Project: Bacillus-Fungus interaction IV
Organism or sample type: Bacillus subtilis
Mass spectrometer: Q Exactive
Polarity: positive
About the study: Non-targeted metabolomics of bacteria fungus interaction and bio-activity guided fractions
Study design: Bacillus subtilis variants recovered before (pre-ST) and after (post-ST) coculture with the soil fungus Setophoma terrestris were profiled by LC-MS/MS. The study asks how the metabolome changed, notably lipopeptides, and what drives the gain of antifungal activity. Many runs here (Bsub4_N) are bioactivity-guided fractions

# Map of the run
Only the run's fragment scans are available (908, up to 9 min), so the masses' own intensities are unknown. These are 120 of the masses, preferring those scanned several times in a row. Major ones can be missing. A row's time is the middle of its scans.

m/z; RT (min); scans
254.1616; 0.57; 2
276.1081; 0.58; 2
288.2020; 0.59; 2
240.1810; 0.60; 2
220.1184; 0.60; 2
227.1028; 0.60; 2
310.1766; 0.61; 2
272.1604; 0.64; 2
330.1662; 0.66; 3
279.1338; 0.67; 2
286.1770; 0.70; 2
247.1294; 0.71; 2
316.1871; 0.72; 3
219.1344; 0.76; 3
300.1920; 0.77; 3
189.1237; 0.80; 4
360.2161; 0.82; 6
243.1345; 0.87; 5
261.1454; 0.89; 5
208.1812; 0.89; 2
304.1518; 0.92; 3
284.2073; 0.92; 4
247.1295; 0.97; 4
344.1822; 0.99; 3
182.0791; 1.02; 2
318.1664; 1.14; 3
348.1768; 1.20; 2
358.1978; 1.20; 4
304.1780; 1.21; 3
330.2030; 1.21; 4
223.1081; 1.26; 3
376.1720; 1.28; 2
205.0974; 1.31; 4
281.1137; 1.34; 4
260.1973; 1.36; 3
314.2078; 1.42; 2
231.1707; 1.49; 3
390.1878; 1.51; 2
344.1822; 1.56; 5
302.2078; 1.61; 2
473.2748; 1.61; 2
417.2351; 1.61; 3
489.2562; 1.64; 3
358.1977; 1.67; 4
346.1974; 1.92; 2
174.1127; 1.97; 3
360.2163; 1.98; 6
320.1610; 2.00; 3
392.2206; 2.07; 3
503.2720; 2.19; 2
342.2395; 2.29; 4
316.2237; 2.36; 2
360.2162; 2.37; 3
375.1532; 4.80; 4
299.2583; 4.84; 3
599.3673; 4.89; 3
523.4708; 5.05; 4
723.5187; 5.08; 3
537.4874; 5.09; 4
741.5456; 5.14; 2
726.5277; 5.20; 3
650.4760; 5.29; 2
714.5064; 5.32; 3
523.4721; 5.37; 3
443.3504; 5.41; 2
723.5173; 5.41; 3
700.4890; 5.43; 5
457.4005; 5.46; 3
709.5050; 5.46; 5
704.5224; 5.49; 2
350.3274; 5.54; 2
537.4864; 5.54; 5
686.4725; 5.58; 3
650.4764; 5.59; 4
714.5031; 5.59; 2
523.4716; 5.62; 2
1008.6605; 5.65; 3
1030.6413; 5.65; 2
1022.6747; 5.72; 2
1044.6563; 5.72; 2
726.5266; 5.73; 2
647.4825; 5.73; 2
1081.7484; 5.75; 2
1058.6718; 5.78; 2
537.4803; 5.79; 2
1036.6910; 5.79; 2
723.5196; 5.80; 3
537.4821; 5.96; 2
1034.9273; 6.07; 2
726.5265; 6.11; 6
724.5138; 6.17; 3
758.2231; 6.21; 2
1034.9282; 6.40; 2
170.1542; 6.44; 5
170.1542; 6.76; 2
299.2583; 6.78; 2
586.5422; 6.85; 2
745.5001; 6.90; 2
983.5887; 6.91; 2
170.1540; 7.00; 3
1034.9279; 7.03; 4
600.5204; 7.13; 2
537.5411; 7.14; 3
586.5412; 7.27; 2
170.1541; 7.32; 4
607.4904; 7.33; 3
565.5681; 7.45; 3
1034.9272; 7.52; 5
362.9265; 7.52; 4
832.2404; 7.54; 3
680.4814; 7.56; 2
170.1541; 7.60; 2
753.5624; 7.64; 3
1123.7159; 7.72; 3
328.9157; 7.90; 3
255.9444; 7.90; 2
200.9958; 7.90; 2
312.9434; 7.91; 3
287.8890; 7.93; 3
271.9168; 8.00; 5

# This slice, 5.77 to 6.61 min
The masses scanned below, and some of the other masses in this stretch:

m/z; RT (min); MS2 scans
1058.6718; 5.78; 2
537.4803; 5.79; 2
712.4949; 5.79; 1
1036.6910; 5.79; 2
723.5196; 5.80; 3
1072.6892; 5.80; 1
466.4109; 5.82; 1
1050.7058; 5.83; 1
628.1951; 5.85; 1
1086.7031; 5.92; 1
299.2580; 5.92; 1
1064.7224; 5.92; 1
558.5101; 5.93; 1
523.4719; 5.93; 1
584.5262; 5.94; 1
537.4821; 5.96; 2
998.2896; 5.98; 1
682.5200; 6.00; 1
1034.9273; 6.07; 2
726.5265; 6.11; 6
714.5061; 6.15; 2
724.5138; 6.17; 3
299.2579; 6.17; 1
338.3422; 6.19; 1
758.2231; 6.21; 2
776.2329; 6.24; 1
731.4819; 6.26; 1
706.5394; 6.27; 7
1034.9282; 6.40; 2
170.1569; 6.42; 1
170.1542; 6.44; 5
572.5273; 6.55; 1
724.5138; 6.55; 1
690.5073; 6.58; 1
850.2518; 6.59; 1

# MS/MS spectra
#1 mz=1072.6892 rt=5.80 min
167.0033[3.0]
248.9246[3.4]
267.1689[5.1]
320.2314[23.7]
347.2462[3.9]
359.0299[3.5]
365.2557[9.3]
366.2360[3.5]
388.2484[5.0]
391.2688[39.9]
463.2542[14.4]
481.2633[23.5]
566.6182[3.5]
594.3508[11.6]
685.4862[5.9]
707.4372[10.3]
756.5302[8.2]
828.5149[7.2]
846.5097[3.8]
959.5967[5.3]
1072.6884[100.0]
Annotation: [M+Na]+ of C54H95N7O13: Surfactin D, CC(C)CCCCCCCCCCC1CC(=O)NC(CCC(=O)O)C(=O)NC(CC(C)C)C(=O)NC(CC(C)C)C(=O)NC(C(C)C)C(=O)NC(CC(=O)O)C(=O)NC(CC(C)C)C(=O)NC(CC(C)C)C(=O)O1, or an isomer much like it.
Possible structures for C54H95N7O13 [M+Na]+ (probability):
  Surfactin D, CC(C)CCCCCCCCCCC1CC(=O)NC(CCC(=O)O)C(=O)NC(CC(C)C)C(=O)NC(CC(C)C)C(=O)NC(C(C)C)C(=O)NC(CC(=O)O)C(=O)NC(CC(C)C)C(=O)NC(CC(C)C)C(=O)O1: 35%
  CCC(C)CCCCCCCCC1CC(=O)NC(CCC(=O)OC)C(=O)NC(CC(C)C)C(=O)NC(CC(C)C)C(=O)NC(C(C)C)C(=O)NC(CC(=O)O)C(=O)NC(CC(C)C)C(=O)NC(CC(C)C)C(=O)O1: 9%
  CCCC1NC(=O)C(CCC(=O)O)NC(=O)CC(CCCCCCCCCCCC(C)C)OC(=O)C(C(C)C)NC(=O)C(CC(C)C)NC(=O)C(CC(=O)O)NC(=O)C(CC(C)C)NC(=O)C(CC(C)C)NC1=O: 7%
  CCC(C)C1NC(=O)C(CC(C)C)NC(=O)C(CC(=O)O)NC(=O)C(C(C)C)NC(=O)C(CC(C)C)NC(=O)C(CC(C)C)NC(=O)C(CCC(=O)O)NC(=O)CC(CCCCCCCCCCC(C)C)OC1=O (in silico): 4%
  CCC(C)CCCCCCCCC1CC(=O)NC(CCC(=O)OC)C(=O)NC(CC(C)C)C(=O)NC(CC(C)C)C(=O)NC(C(C)C)C(=O)NC(CC(=O)O)C(=O)NC(CC(C)C)C(=O)NC(C(C)CC)C(=O)O1: 4%
  not listed: 41%
Peak assignments:
  1072.6884 precursor
  828.5149 C44H70N5O10+
  320.2314 C16H31N3NaO2+
  267.1689 C12H24N2NaO3+

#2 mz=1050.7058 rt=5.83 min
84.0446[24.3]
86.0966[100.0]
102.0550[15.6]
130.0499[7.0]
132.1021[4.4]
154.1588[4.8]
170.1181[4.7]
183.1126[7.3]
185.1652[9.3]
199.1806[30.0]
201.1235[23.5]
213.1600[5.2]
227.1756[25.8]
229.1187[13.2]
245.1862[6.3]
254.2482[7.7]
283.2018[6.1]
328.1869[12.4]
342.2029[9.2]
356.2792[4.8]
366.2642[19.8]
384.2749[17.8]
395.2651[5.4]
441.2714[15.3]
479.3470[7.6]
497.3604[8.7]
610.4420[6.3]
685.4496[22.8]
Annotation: Appears at about the same time as scan 1, and together they fit one molecule, C54H95N7O13, as [M+Na]+ there and [M+H]+ here. That would make the ion C54H96N7O13+.
Possible structures for C54H95N7O13 [M+H]+ (probability):
  Surfactin D, CC(C)CCCCCCCCCCC1CC(=O)NC(CCC(=O)O)C(=O)NC(CC(C)C)C(=O)NC(CC(C)C)C(=O)NC(C(C)C)C(=O)NC(CC(=O)O)C(=O)NC(CC(C)C)C(=O)NC(CC(C)C)C(=O)O1: 15%
  CCCCCCCCCCCCCC1CC(=O)NC(CCC(=O)O)C(=O)NC(CC(C)C)C(=O)NC(CC(C)C)C(=O)NC(C(C)C)C(=O)NC(CC(=O)O)C(=O)NC(CC(C)C)C(=O)NC(CC(C)C)C(=O)O1 (in silico): 14%
  CCC(C)C1NC(=O)C(CC(C)C)NC(=O)C(CC(=O)O)NC(=O)C(C(C)C)NC(=O)C(CC(C)C)NC(=O)C(CC(C)C)NC(=O)C(CCC(=O)O)NC(=O)CC(CCCCCCCCCCC(C)C)OC1=O (in silico): 4%
  not listed: 67%
Peak assignments:
  356.2792 C20H38NO4+
  328.1869 C15H26N3O5+
  283.2018 C15H27N2O3+
  254.2482 C16H32NO+
  245.1862 C12H25N2O3+
  229.1187 C10H17N2O4+
  227.1756 C12H23N2O2+
  213.1600 C11H21N2O2+
  201.1235 C9H17N2O3+
  199.1806 C11H23N2O+
  185.1652 C10H21N2O+
  183.1126 C9H15N2O2+
  170.1181 C9H16NO2+
  154.1588 C10H20N+
  132.1021 C6H14NO2+
  130.0499 C5H8NO3+
  102.0550 C4H8NO2+
  86.0966 C5H12N+
  84.0446 C4H6NO+

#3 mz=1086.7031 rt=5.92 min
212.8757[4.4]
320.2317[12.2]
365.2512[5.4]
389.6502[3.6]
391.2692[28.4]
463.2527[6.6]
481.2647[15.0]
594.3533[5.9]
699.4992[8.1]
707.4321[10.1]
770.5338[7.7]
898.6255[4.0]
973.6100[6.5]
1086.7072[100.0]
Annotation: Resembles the [M+Na]+ spectrum of Surfactin B (CC(C)CCCCCCCCC1CC(=O)NC(CCC(=O)O)C(=O)NC(CC(C)C)C(=O)NC(CC(C)C)C(=O)NC(C(C)C)C(=O)NC(CC(=O)O)C(=O)NC(CC(C)C)C(=O)NC(CC(C)C)C(=O)O1, m/z 1044.6567); the precursor differs by +C3H6. 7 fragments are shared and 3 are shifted. Ion C55H97N7NaO13+, neutral C55H97N7O13. The scaffold is a hypothesis.
Peak assignments:
  1086.7072 precursor
  320.2317 C16H31N3NaO2+

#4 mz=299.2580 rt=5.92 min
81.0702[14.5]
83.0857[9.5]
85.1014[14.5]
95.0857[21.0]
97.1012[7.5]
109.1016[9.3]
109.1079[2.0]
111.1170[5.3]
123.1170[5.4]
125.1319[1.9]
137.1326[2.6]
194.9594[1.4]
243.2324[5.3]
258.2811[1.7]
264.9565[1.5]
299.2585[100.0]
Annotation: The ion is C18H35O3+. May be an in-source fragment.
Peak assignments:
  299.2585 precursor
  243.2324 C15H31O2+
  137.1326 C10H17+
  125.1319 C9H17+
  123.1170 C9H15+
  111.1170 C8H15+
  109.1016 C8H13+
  97.1012 C7H13+
  95.0857 C7H11+
  85.1014 C6H13+
  83.0857 C6H11+
  81.0702 C6H9+

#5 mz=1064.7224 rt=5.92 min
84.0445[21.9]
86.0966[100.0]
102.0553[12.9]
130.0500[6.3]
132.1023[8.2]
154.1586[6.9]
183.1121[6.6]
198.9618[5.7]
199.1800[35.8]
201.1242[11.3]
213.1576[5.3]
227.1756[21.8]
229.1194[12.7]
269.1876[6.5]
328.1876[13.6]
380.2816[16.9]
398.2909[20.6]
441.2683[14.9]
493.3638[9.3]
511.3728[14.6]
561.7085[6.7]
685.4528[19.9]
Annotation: Appears at about the same time as scan 3, and the two masses fit one molecule, C55H97N7O13, as [M+Na]+ there and [M+H]+ here. So this ion is probably C55H98N7O13+.
Peak assignments:
  227.1756 C12H23N2O2+
  201.1242 C9H17N2O3+
  199.1800 C11H23N2O+
  154.1586 C10H20N+
  132.1023 C6H14NO2+
  130.0500 C5H8NO3+
  102.0553 C4H8NO2+
  86.0966 C5H12N+
  84.0445 C4H6NO+

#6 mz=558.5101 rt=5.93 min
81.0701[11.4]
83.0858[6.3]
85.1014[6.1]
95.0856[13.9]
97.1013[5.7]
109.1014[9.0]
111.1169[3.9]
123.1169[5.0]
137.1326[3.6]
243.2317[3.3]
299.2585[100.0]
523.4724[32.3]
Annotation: [M+NH4]+ of DG 15:0_15:0, C33H64O5 (rule-based lipid annotation).
Peak assignments:
  523.4724 C33H63O4+
  299.2585 C18H35O3+
  123.1169 C9H15+
  109.1014 C8H13+
  97.1013 C7H13+
  95.0856 C7H11+
  85.1014 C6H13+
  83.0858 C6H11+
  81.0701 C6H9+

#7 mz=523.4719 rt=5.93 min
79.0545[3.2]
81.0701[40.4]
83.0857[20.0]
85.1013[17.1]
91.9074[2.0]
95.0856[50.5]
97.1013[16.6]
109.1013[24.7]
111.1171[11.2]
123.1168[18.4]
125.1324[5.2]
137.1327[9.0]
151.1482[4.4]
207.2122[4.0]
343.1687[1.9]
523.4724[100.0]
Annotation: Elutes with scan 6, and the two masses fit one molecule, C33H64O5, as [M+NH4]+ there and [M+H-H2O]+ here. That would make the ion C33H63O4+.
Peak assignments:
  523.4724 precursor
  151.1482 C11H19+
  137.1327 C10H17+
  125.1324 C9H17+
  123.1168 C9H15+
  111.1171 C8H15+
  109.1013 C8H13+
  97.1013 C7H13+
  95.0856 C7H11+
  85.1013 C6H13+
  83.0857 C6H11+
  81.0701 C6H9+
  79.0545 C6H7+

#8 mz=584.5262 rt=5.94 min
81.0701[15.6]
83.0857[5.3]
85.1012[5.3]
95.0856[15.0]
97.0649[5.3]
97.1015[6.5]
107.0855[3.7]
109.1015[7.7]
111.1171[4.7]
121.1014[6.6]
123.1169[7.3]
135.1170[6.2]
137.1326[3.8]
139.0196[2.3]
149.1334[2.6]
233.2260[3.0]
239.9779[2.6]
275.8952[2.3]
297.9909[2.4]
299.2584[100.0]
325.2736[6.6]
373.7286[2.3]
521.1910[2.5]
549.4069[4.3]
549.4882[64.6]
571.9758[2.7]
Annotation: DG 15:0_17:1, C35H66O5, [M+NH4]+; diacylglycerol by its class-specific fragments.
Peak assignments:
  549.4882 C35H65O4+
  325.2736 C20H37O3+
  299.2584 C18H35O3+
  135.1170 C10H15+
  123.1169 C9H15+
  121.1014 C9H13+
  111.1171 C8H15+
  109.1015 C8H13+
  97.1015 C7H13+
  97.0649 C6H9O+
  95.0856 C7H11+
  85.1012 C6H13+
  83.0857 C6H11+
  81.0701 C6H9+

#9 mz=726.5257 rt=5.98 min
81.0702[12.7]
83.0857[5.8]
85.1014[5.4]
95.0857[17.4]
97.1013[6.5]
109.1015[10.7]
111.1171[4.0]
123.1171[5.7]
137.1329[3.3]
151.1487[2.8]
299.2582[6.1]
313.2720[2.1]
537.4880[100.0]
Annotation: Level 3: PG 31:0 | C37H73O10P | [M+NH4]+. Sum composition; the individual chains are not resolved.
Peak assignments:
  537.4880 C34H65O4+
  299.2582 C18H35O3+
  123.1171 C9H15+
  109.1015 C8H13+
  97.1013 C7H13+
  95.0857 C7H11+
  85.1014 C6H13+
  83.0857 C6H11+
  81.0702 C6H9+

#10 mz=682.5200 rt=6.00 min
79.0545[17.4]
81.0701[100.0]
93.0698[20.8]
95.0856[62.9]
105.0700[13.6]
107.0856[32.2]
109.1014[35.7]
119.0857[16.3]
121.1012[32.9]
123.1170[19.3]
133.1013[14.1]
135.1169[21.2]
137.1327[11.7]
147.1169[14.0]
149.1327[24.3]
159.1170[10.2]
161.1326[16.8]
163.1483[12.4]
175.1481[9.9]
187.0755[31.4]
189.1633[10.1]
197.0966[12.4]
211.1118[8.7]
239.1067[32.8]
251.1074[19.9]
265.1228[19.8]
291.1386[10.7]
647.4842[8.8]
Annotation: Likely formula C46H64O3 ([M+NH4]+, ion C46H68NO3+).
Peak assignments:
  647.4842 C46H63O2+
  291.1386 C20H19O2+
  265.1228 C18H17O2+
  251.1074 C17H15O2+
  239.1067 C16H15O2+
  211.1118 C15H15O+
  197.0966 C14H13O+
  189.1633 C14H21+
  187.0755 C12H11O2+
  175.1481 C13H19+
  163.1483 C12H19+
  161.1326 C12H17+
  159.1170 C12H15+
  149.1327 C11H17+
  147.1169 C11H15+
  137.1327 C10H17+
  135.1169 C10H15+
  133.1013 C10H13+
  123.1170 C9H15+
  121.1012 C9H13+
  119.0857 C9H11+
  109.1014 C8H13+
  107.0856 C8H11+
  105.0700 C8H9+
  95.0856 C7H11+
  93.0698 C7H9+
  81.0701 C6H9+
  79.0545 C6H7+

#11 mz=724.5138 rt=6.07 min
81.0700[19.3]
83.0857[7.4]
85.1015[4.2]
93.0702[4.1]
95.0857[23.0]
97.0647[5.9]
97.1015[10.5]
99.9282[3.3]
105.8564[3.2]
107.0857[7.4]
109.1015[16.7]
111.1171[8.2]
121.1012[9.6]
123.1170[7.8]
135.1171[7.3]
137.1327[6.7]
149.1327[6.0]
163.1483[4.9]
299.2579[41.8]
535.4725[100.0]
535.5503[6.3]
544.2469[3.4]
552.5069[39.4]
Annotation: Level 3: PG 31:1 | C37H71O10P | [M+NH4]+.
Peak assignments:
  535.4725 C34H63O4+
  299.2579 C18H35O3+
  163.1483 C12H19+
  149.1327 C11H17+
  137.1327 C10H17+
  135.1171 C10H15+
  123.1170 C9H15+
  121.1012 C9H13+
  111.1171 C8H15+
  109.1015 C8H13+
  107.0857 C8H11+
  97.1015 C7H13+
  97.0647 C6H9O+
  95.0857 C7H11+
  93.0702 C7H9+
  85.1015 C6H13+
  83.0857 C6H11+
  81.0700 C6H9+

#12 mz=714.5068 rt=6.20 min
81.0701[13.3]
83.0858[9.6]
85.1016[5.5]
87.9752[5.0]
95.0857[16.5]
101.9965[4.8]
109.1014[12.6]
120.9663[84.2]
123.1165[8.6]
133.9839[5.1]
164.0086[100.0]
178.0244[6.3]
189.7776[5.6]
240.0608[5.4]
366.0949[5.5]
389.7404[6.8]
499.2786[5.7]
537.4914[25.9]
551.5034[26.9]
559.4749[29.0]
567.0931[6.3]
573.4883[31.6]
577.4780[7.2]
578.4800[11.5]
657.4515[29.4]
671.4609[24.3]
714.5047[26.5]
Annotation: Likely formula C37H74NO8P ([M+Na]+, ion C37H74NNaO8P+).
Possible structures for C37H74NO8P [M+Na]+ (probability):
  CCCCCCCCCCCCCCCC(=O)OCC(COP(=O)(O)OCCNC)OC(=O)CCCCCCCCCCCCCC: 23%
  CCCCCCCCCCCCCCCC(=O)OC(COC(=O)CCCCCCCCCCCCCC)COP(=O)(O)OCCNC: 20%
  not listed: 57%
Peak assignments:
  714.5047 precursor
  671.4609 C35H69NaO8P+
  578.4800 C35H64NO5+
  559.4749 C36H63O4+
  499.2786 C24H45NaO7P+
  240.0608 C5H16NNaO6P+
  178.0244 C3H10NNaO4P+
  164.0086 C2H8NNaO4P+
  123.1165 C9H15+
  109.1014 C8H13+
  95.0857 C7H11+
  85.1016 C6H13+
  83.0858 C6H11+
  81.0701 C6H9+

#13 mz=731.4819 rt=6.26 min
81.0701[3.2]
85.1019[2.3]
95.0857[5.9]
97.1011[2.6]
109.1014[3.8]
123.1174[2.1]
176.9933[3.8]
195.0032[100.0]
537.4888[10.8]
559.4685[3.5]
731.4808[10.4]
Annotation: Likely formula C37H73O10P ([M+Na]+, ion C37H73NaO10P+).
Peak assignments:
  731.4808 precursor
  537.4888 C34H65O4+
  195.0032 C3H9NaO6P+
  95.0857 C7H11+

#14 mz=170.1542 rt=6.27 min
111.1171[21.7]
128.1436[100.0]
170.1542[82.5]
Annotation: Likely formula C10H19NO ([M+H]+, ion C10H20NO+).
Peak assignments:
  170.1542 precursor
  128.1436 C8H18N+
  111.1171 C8H15+

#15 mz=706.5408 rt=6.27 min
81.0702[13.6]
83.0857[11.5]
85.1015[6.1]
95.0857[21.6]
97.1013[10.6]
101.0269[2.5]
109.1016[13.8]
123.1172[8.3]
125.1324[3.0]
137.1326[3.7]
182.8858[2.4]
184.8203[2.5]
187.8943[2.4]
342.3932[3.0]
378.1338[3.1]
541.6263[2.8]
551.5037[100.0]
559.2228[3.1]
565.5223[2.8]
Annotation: The ion is C38H77NO8P+.
Peak assignments:
  551.5037 C35H67O4+
  123.1172 C9H15+
  109.1016 C8H13+
  97.1013 C7H13+
  95.0857 C7H11+
  85.1015 C6H13+
  83.0857 C6H11+
  81.0702 C6H9+

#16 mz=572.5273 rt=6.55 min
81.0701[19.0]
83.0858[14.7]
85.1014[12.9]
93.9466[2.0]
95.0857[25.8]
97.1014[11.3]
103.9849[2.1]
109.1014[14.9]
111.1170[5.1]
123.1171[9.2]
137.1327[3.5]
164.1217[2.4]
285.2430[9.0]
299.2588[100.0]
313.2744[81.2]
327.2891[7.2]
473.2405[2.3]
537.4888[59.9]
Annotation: Lipid: DG 15:0_16:0 (C34H66O5, [M+NH4]+).
Peak assignments:
  537.4888 C34H65O4+
  327.2891 C20H39O3+
  313.2744 C19H37O3+
  299.2588 C18H35O3+
  285.2430 C17H33O3+
  123.1171 C9H15+
  111.1170 C8H15+
  109.1014 C8H13+
  97.1014 C7H13+
  95.0857 C7H11+
  85.1014 C6H13+
  83.0858 C6H11+
  81.0701 C6H9+

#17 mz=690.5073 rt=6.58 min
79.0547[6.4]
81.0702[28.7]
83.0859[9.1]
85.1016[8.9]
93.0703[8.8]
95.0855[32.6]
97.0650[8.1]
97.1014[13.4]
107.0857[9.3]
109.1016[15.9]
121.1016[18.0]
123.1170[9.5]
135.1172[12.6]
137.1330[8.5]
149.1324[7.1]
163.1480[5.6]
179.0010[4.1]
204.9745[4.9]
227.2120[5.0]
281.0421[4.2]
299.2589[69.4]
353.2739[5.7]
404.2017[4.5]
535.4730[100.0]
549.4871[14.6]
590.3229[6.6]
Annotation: The ion is C37H73NO8P+. Class: Glycerophospholipids.
Peak assignments:
  549.4871 C35H65O4+
  535.4730 C34H63O4+
  299.2589 C18H35O3+
  281.0421 C9H14O8P+
  163.1480 C12H19+
  149.1324 C11H17+
  137.1330 C10H17+
  135.1172 C10H15+
  123.1170 C9H15+
  121.1016 C9H13+
  109.1016 C8H13+
  107.0857 C8H11+
  97.1014 C7H13+
  97.0650 C6H9O+
  95.0855 C7H11+
  93.0703 C7H9+
  85.1016 C6H13+
  83.0859 C6H11+
  81.0702 C6H9+
  79.0547 C6H7+

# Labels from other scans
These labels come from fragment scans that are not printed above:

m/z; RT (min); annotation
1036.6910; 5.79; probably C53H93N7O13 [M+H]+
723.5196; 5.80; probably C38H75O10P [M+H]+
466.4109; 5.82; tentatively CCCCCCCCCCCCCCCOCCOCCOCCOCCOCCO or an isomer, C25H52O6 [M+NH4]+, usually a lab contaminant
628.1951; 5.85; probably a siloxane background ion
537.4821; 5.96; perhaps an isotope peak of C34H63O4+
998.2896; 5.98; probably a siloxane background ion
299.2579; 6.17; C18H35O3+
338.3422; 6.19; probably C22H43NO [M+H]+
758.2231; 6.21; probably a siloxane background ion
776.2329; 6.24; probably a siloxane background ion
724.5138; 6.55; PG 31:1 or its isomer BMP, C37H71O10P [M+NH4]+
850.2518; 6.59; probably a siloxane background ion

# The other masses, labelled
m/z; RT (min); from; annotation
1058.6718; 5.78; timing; probably [M+Na]+ of the molecule that gives 1036.6910 (C53H93N7O13)
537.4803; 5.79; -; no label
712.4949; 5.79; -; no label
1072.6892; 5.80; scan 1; Surfactin D or an isomer, C54H95N7O13 [M+Na]+
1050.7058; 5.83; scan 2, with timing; probably [M+H]+ of the molecule that gives 1072.6892 (Surfactin D or an isomer)
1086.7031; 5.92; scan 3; probably C55H97N7O13 [M+Na]+
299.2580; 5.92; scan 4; C18H35O3+
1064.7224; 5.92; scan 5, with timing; probably [M+H]+ of the molecule that gives 1086.7031 (C55H97N7O13)
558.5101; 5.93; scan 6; DG 15:0_15:0, C33H64O5 [M+NH4]+
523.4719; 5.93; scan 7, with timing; probably [M+H-H2O]+ of the molecule that gives 558.5101 (DG 15:0_15:0)
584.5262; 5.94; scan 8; DG 15:0_17:1, C35H66O5 [M+NH4]+
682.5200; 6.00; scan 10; probably C46H64O3 [M+NH4]+
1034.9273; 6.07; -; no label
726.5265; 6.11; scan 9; PG 31:0 or its isomer BMP, C37H73O10P [M+NH4]+
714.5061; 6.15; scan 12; probably C37H74NO8P [M+Na]+
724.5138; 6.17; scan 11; PG 31:1 or its isomer BMP, C37H71O10P [M+NH4]+
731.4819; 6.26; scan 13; probably C37H73O10P [M+Na]+
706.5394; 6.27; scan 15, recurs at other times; C38H77NO8P+ (perhaps background, or a peak's tail)
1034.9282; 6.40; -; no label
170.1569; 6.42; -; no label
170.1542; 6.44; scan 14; probably C10H19NO [M+H]+
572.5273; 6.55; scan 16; DG 15:0_16:0, C34H66O5 [M+NH4]+
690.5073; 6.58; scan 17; C37H73NO8P+

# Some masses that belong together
- At 5.79 min, 2 masses probably come from one molecule, C53H93N7O13: 1036.6910 [M+H]+ and 1058.6718 [M+Na]+.
- At 5.80 min, 2 masses probably come from one molecule, Surfactin D or an isomer (C54H95N7O13): 1072.6892 [M+Na]+ and 1050.7058 [M+H]+.
- At 5.92 min, 2 masses probably come from one molecule, C55H97N7O13: 1086.7031 [M+Na]+ and 1064.7224 [M+H]+.
- At 5.93 min, 2 masses probably come from one molecule, DG 15:0_15:0 (C33H64O5): 558.5101 [M+NH4]+ and 523.4719 [M+H-H2O]+.